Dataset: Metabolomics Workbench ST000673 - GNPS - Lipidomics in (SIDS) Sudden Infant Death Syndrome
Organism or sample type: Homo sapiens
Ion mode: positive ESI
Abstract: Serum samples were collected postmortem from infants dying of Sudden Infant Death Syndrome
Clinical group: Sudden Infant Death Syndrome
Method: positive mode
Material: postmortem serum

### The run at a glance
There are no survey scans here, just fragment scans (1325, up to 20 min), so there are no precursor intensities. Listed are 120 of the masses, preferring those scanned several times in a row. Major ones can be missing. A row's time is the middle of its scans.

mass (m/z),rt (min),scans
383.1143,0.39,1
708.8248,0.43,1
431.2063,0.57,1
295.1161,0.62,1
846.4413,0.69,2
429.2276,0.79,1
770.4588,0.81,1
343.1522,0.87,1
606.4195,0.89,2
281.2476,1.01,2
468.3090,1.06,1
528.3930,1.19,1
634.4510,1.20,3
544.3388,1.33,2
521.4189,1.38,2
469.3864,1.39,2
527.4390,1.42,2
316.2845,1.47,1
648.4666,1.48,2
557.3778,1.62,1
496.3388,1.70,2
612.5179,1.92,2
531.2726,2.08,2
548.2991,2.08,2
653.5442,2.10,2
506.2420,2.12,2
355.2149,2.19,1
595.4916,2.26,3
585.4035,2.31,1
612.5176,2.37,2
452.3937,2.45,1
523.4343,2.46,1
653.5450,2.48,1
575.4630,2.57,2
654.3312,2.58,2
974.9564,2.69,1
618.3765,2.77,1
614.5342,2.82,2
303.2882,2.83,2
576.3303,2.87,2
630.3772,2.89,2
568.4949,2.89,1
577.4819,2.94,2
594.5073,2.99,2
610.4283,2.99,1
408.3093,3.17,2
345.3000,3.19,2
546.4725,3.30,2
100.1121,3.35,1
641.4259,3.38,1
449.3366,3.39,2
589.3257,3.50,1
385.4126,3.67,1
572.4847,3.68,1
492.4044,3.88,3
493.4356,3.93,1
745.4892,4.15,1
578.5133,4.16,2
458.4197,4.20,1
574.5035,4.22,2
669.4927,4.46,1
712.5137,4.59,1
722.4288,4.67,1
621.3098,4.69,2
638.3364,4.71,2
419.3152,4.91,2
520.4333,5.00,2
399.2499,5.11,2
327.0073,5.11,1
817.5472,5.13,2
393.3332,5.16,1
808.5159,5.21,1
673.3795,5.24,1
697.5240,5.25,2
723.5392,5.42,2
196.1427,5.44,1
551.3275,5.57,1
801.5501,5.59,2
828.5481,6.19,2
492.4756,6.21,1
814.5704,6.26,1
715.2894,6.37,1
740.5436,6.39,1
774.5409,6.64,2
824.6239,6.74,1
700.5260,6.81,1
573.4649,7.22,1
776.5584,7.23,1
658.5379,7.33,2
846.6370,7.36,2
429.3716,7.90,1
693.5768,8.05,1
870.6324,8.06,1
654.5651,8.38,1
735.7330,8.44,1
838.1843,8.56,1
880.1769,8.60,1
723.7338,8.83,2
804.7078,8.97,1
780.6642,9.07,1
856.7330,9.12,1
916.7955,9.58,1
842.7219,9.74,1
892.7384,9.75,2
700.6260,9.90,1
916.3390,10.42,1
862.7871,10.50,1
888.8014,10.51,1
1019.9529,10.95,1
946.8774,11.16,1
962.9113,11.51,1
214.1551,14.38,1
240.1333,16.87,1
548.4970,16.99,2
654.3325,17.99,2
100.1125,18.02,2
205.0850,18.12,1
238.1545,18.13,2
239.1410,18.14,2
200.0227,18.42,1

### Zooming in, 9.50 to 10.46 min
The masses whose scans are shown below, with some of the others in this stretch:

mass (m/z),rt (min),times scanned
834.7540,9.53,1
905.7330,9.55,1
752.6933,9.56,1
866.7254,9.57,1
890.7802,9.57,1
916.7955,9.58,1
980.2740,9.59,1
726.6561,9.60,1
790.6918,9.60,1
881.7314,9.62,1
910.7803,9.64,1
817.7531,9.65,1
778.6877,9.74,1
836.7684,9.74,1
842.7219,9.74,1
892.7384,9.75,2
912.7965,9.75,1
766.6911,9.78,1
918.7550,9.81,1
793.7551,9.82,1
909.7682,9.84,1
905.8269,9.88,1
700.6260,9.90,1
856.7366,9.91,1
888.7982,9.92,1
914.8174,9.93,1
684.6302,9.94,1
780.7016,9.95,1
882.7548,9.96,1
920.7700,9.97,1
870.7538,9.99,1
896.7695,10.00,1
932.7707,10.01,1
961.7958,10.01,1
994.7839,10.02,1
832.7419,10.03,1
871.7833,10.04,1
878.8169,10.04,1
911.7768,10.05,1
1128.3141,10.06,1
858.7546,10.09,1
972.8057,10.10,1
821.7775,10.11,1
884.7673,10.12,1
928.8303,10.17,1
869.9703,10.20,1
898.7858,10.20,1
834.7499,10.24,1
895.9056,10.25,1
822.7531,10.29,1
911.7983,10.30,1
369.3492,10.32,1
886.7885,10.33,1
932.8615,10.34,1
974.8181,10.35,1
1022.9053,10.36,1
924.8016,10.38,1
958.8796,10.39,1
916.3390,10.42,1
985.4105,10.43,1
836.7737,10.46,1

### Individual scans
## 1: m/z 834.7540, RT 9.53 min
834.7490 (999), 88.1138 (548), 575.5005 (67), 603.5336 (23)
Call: Tentative composition C52H100NO6+. A better scan would help confirm this.

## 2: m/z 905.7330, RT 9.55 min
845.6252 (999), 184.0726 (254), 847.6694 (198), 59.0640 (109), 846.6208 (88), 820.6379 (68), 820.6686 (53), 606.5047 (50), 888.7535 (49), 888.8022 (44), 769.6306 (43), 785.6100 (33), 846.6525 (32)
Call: Tentative composition C57H97N2O6+. This ion alone may not settle the call.

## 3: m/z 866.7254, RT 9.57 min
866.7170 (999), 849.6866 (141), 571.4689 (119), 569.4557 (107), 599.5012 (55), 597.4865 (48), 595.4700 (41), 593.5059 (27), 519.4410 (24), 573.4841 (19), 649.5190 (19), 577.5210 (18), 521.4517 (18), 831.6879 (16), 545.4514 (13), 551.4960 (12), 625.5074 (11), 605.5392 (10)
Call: Precursor loses H2O + NH3 to 831.6879. Fragment formulas: 599.5012 C39H67O4+, 597.4865 C39H65O4+, 571.4689 C37H63O4+, 569.4557 C37H61O4+. Ion formula C55H96NO6+; adduct and structure open. Estimated probability 0.99. Class: Glycerolipids.

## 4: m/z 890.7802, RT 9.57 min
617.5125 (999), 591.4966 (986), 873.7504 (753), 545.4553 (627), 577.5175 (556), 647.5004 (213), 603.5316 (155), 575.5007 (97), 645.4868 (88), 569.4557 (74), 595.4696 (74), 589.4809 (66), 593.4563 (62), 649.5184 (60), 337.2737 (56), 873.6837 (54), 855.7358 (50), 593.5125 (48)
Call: Precursor loses NH3 to 873.7504. Tentative composition C55H104NO7+.

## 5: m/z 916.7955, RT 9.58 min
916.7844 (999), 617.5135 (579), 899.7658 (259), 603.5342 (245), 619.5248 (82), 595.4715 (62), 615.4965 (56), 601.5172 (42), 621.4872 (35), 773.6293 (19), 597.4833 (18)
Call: Fragment formulas: 899.7658 C57H103O7+, 617.5135 C39H69O5+, 603.5342 C39H71O4+. Ion C57H106NO7+, likely [M+NH4]+ of C57H102O7; structure open. Estimated probability 0.99.

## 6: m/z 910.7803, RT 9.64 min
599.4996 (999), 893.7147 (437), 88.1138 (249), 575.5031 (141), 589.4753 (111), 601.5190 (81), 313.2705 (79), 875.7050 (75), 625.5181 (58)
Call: Fragments: 625.5181 C41H69O4+, 601.5190 C39H69O4+, 599.4996 C39H67O4+, 575.5031 C37H67O4+. Level 4: C58H104NO6+.

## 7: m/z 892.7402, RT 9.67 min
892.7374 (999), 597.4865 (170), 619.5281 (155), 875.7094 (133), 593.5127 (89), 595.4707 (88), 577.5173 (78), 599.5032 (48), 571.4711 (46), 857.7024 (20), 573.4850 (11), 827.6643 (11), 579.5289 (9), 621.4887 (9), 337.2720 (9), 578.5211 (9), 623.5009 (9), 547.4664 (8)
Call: Fragment formulas: 619.5281 C39H71O5+, 597.4865 C39H65O4+. Level 3: TG 54:8 | C57H94O6 | [M+NH4]+.

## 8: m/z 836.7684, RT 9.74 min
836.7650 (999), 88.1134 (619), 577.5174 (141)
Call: Tentative composition C52H102NO6+.

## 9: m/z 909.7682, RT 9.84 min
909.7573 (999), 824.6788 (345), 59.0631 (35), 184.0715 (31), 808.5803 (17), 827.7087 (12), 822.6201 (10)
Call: Tentative composition C57H101N2O6+. This ion alone may not settle the call. Estimated probability 0.79.

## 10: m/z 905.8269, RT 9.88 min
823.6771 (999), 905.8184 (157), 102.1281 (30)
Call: Tentative composition C56H109N2O6+. This ion alone may not settle the call. Much of the strong signal is not assigned to this ion.

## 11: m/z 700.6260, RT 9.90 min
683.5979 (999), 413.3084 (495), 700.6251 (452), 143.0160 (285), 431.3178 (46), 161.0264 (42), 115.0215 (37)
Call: Precursor loses NH3 to 683.5979. Fragment formulas: 683.5979 C42H83O4S+, 431.3178 C24H47O4S+, 143.0160 C6H7O2S+. Tentatively octadecyl 3-(3-octadecoxy-3-oxopropyl)sulfanylpropanoate, CCCCCCCCCCCCCCCCCCOC(=O)CCSCCC(=O)OCCCCCCCCCCCCCCCCCC or a related isomer (C42H82O4S, [M+NH4]+). Estimated probability 0.52.

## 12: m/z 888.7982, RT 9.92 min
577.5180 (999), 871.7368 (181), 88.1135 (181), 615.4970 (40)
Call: Ion C56H106NO6+, likely [M+NH4]+ of C56H102O6; structure open. Estimated probability 0.91.

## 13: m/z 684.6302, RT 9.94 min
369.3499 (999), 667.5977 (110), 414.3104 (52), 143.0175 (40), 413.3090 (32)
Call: Assigned product ions: 667.5977 C45H79O3+, 369.3499 C27H45+. Lipid CE 18:1;O (C45H78O3, [M+NH4]+); chains and positions are not fixed. Estimated probability 0.90.

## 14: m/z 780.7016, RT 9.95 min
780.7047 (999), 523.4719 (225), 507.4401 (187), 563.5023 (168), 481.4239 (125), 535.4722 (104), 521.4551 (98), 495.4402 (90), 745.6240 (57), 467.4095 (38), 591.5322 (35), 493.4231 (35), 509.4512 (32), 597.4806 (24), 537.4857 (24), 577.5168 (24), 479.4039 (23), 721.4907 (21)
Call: Assigned ions: 563.5023 C36H67O4+, 523.4719 C33H63O4+, 507.4401 C32H59O4+, 481.4239 C30H57O4+. Ion C48H94NO6+, likely [M+NH4]+ of C48H90O6; structure open. Estimated probability 0.97. Class: Glycerolipids.

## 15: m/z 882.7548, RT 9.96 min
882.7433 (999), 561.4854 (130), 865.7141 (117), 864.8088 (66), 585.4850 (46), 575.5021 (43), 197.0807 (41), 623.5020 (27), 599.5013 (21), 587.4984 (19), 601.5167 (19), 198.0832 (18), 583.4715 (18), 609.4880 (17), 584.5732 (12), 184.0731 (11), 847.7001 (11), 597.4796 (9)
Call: Peaks explained: 623.5020 C41H67O4+, 599.5013 C39H67O4+, 585.4850 C38H65O4+, 575.5021 C37H67O4+, 561.4854 C36H65O4+, 197.0807 C10H13O4+. Tentative composition C56H100NO6+. Estimated probability 0.75.

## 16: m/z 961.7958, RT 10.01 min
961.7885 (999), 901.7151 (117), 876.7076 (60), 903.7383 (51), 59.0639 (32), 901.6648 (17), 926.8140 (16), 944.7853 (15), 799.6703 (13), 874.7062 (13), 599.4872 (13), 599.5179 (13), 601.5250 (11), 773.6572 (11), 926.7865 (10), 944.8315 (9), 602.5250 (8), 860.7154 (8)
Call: Ion formula C61H105N2O6+; adduct and structure open. This ion alone may not settle the call. Estimated probability 0.97.

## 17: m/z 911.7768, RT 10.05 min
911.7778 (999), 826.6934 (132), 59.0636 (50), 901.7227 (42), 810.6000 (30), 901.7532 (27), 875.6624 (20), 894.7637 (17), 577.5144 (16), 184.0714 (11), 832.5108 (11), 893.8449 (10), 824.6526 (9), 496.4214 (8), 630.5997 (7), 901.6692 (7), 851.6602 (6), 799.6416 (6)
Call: Tentative composition C57H103N2O6+. This ion alone may not settle the call.

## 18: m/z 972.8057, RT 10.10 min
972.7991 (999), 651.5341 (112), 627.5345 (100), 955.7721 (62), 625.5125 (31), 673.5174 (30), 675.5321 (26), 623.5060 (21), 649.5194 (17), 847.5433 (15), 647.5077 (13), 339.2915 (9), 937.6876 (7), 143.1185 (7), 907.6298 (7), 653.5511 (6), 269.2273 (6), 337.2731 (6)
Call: Assigned product ions: 955.7721 C63H103O6+, 673.5174 C45H69O4+, 651.5341 C43H71O4+, 627.5345 C41H71O4+. Lipid: TG 60:10 (C63H102O6, [M+NH4]+).

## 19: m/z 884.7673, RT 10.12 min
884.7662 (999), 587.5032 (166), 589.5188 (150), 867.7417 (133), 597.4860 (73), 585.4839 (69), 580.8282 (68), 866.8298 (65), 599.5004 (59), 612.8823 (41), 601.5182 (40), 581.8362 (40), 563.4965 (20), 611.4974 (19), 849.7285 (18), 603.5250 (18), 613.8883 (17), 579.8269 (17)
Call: Fragments: 589.5188 C38H69O4+, 587.5032 C38H67O4+. [M+NH4]+ of TG 53:5, C56H98O6 (rule-based lipid annotation). Only the total of carbons and double bonds is known.

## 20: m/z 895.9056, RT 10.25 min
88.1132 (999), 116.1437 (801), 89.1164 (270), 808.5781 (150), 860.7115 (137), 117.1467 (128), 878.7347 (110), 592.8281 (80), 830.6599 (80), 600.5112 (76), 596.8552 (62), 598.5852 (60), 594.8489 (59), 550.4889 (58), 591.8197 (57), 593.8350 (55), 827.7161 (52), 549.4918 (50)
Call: By mass alone: 116.1437 C7H18N+, 88.1132 C5H14N+.

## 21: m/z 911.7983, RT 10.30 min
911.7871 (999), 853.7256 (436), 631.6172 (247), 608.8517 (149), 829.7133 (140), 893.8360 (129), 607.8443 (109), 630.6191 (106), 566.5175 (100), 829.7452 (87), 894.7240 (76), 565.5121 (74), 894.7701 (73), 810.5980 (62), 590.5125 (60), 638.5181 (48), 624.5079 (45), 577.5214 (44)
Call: Tentative composition C57H108NaO6+. This ion alone may not settle the call.

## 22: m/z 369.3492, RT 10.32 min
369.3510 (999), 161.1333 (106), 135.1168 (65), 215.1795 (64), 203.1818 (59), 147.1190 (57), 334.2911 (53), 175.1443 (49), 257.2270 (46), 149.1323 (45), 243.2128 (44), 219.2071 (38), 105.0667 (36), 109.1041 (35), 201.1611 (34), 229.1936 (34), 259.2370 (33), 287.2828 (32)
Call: Fragment formulas: 257.2270 C19H29+, 215.1795 C16H23+, 161.1333 C12H17+, 135.1168 C10H15+. Ion formula C27H45+; adduct and structure open.

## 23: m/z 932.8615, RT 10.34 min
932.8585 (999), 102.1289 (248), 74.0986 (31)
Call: Tentative composition C59H114NO6+. Estimated probability 0.80.

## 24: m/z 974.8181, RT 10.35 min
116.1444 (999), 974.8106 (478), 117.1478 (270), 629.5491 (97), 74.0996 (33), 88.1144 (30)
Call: Tentative composition C63H108NO6+. Estimated probability 0.79.

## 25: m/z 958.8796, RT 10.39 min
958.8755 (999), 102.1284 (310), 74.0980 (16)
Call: Tentative composition C61H116NO6+. A better scan would help confirm this. Estimated probability 0.73.

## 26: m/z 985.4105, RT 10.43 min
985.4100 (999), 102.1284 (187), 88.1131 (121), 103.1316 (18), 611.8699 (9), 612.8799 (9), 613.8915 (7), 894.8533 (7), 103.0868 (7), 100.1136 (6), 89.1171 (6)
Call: By mass alone: 102.1284 C6H16N+, 88.1131 C5H14N+.

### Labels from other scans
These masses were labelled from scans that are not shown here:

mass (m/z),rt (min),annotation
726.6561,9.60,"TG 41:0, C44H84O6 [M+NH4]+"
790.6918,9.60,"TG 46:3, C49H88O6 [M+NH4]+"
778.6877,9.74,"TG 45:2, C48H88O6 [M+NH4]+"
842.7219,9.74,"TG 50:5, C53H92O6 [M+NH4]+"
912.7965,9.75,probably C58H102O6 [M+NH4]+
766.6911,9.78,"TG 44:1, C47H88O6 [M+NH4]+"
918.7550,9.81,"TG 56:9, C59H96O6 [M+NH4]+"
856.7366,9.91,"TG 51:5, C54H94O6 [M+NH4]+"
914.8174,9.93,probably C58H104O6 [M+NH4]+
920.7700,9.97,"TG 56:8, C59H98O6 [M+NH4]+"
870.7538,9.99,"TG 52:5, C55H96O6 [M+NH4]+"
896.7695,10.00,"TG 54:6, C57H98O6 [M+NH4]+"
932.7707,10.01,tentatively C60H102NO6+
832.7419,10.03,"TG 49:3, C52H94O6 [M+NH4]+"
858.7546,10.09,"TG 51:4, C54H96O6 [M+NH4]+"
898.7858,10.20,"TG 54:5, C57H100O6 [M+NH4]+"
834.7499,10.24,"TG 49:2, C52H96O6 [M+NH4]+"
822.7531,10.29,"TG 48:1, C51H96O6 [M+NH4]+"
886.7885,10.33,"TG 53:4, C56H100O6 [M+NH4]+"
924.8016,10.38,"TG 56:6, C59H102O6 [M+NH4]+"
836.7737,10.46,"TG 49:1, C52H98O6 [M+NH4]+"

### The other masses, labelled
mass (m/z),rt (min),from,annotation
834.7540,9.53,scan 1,tentatively C52H100NO6+
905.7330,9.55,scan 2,tentatively C57H97N2O6+
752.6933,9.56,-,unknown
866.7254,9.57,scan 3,C55H96NO6+
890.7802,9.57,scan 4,tentatively C55H104NO7+
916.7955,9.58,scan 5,probably C57H102O7 [M+NH4]+
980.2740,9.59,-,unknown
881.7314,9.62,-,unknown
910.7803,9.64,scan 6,C58H104NO6+
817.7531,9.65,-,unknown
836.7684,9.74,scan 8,tentatively C52H102NO6+
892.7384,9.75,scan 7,"TG 54:8, C57H94O6 [M+NH4]+"
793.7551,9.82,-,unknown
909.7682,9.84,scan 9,tentatively C57H101N2O6+
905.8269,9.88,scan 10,tentatively C56H109N2O6+ (the spectrum may be mixed)
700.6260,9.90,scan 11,"tentatively octadecyl 3-(3-octadecoxy-3-oxopropyl)sulfanylpropanoate or an isomer, C42H82O4S [M+NH4]+, usually a lab contaminant"
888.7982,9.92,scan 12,probably C56H102O6 [M+NH4]+
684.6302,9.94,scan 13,"CE 18:1;O, C45H78O3 [M+NH4]+"
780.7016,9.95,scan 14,probably C48H90O6 [M+NH4]+
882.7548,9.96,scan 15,tentatively C56H100NO6+
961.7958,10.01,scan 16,probably C61H105N2O6+
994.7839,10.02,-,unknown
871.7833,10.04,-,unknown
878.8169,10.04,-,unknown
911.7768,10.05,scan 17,tentatively C57H103N2O6+
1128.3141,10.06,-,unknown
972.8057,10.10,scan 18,"TG 60:10, C63H102O6 [M+NH4]+"
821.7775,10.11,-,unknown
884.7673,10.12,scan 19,"TG 53:5, C56H98O6 [M+NH4]+"
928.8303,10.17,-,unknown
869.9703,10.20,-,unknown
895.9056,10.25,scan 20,unknown
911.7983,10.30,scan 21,tentatively C57H108NaO6+
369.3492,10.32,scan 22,probably C27H45+
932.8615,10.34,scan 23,tentatively C59H114NO6+
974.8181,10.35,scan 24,tentatively C63H108NO6+
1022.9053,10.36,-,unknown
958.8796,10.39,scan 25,tentatively C61H116NO6+
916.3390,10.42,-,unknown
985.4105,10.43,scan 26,unknown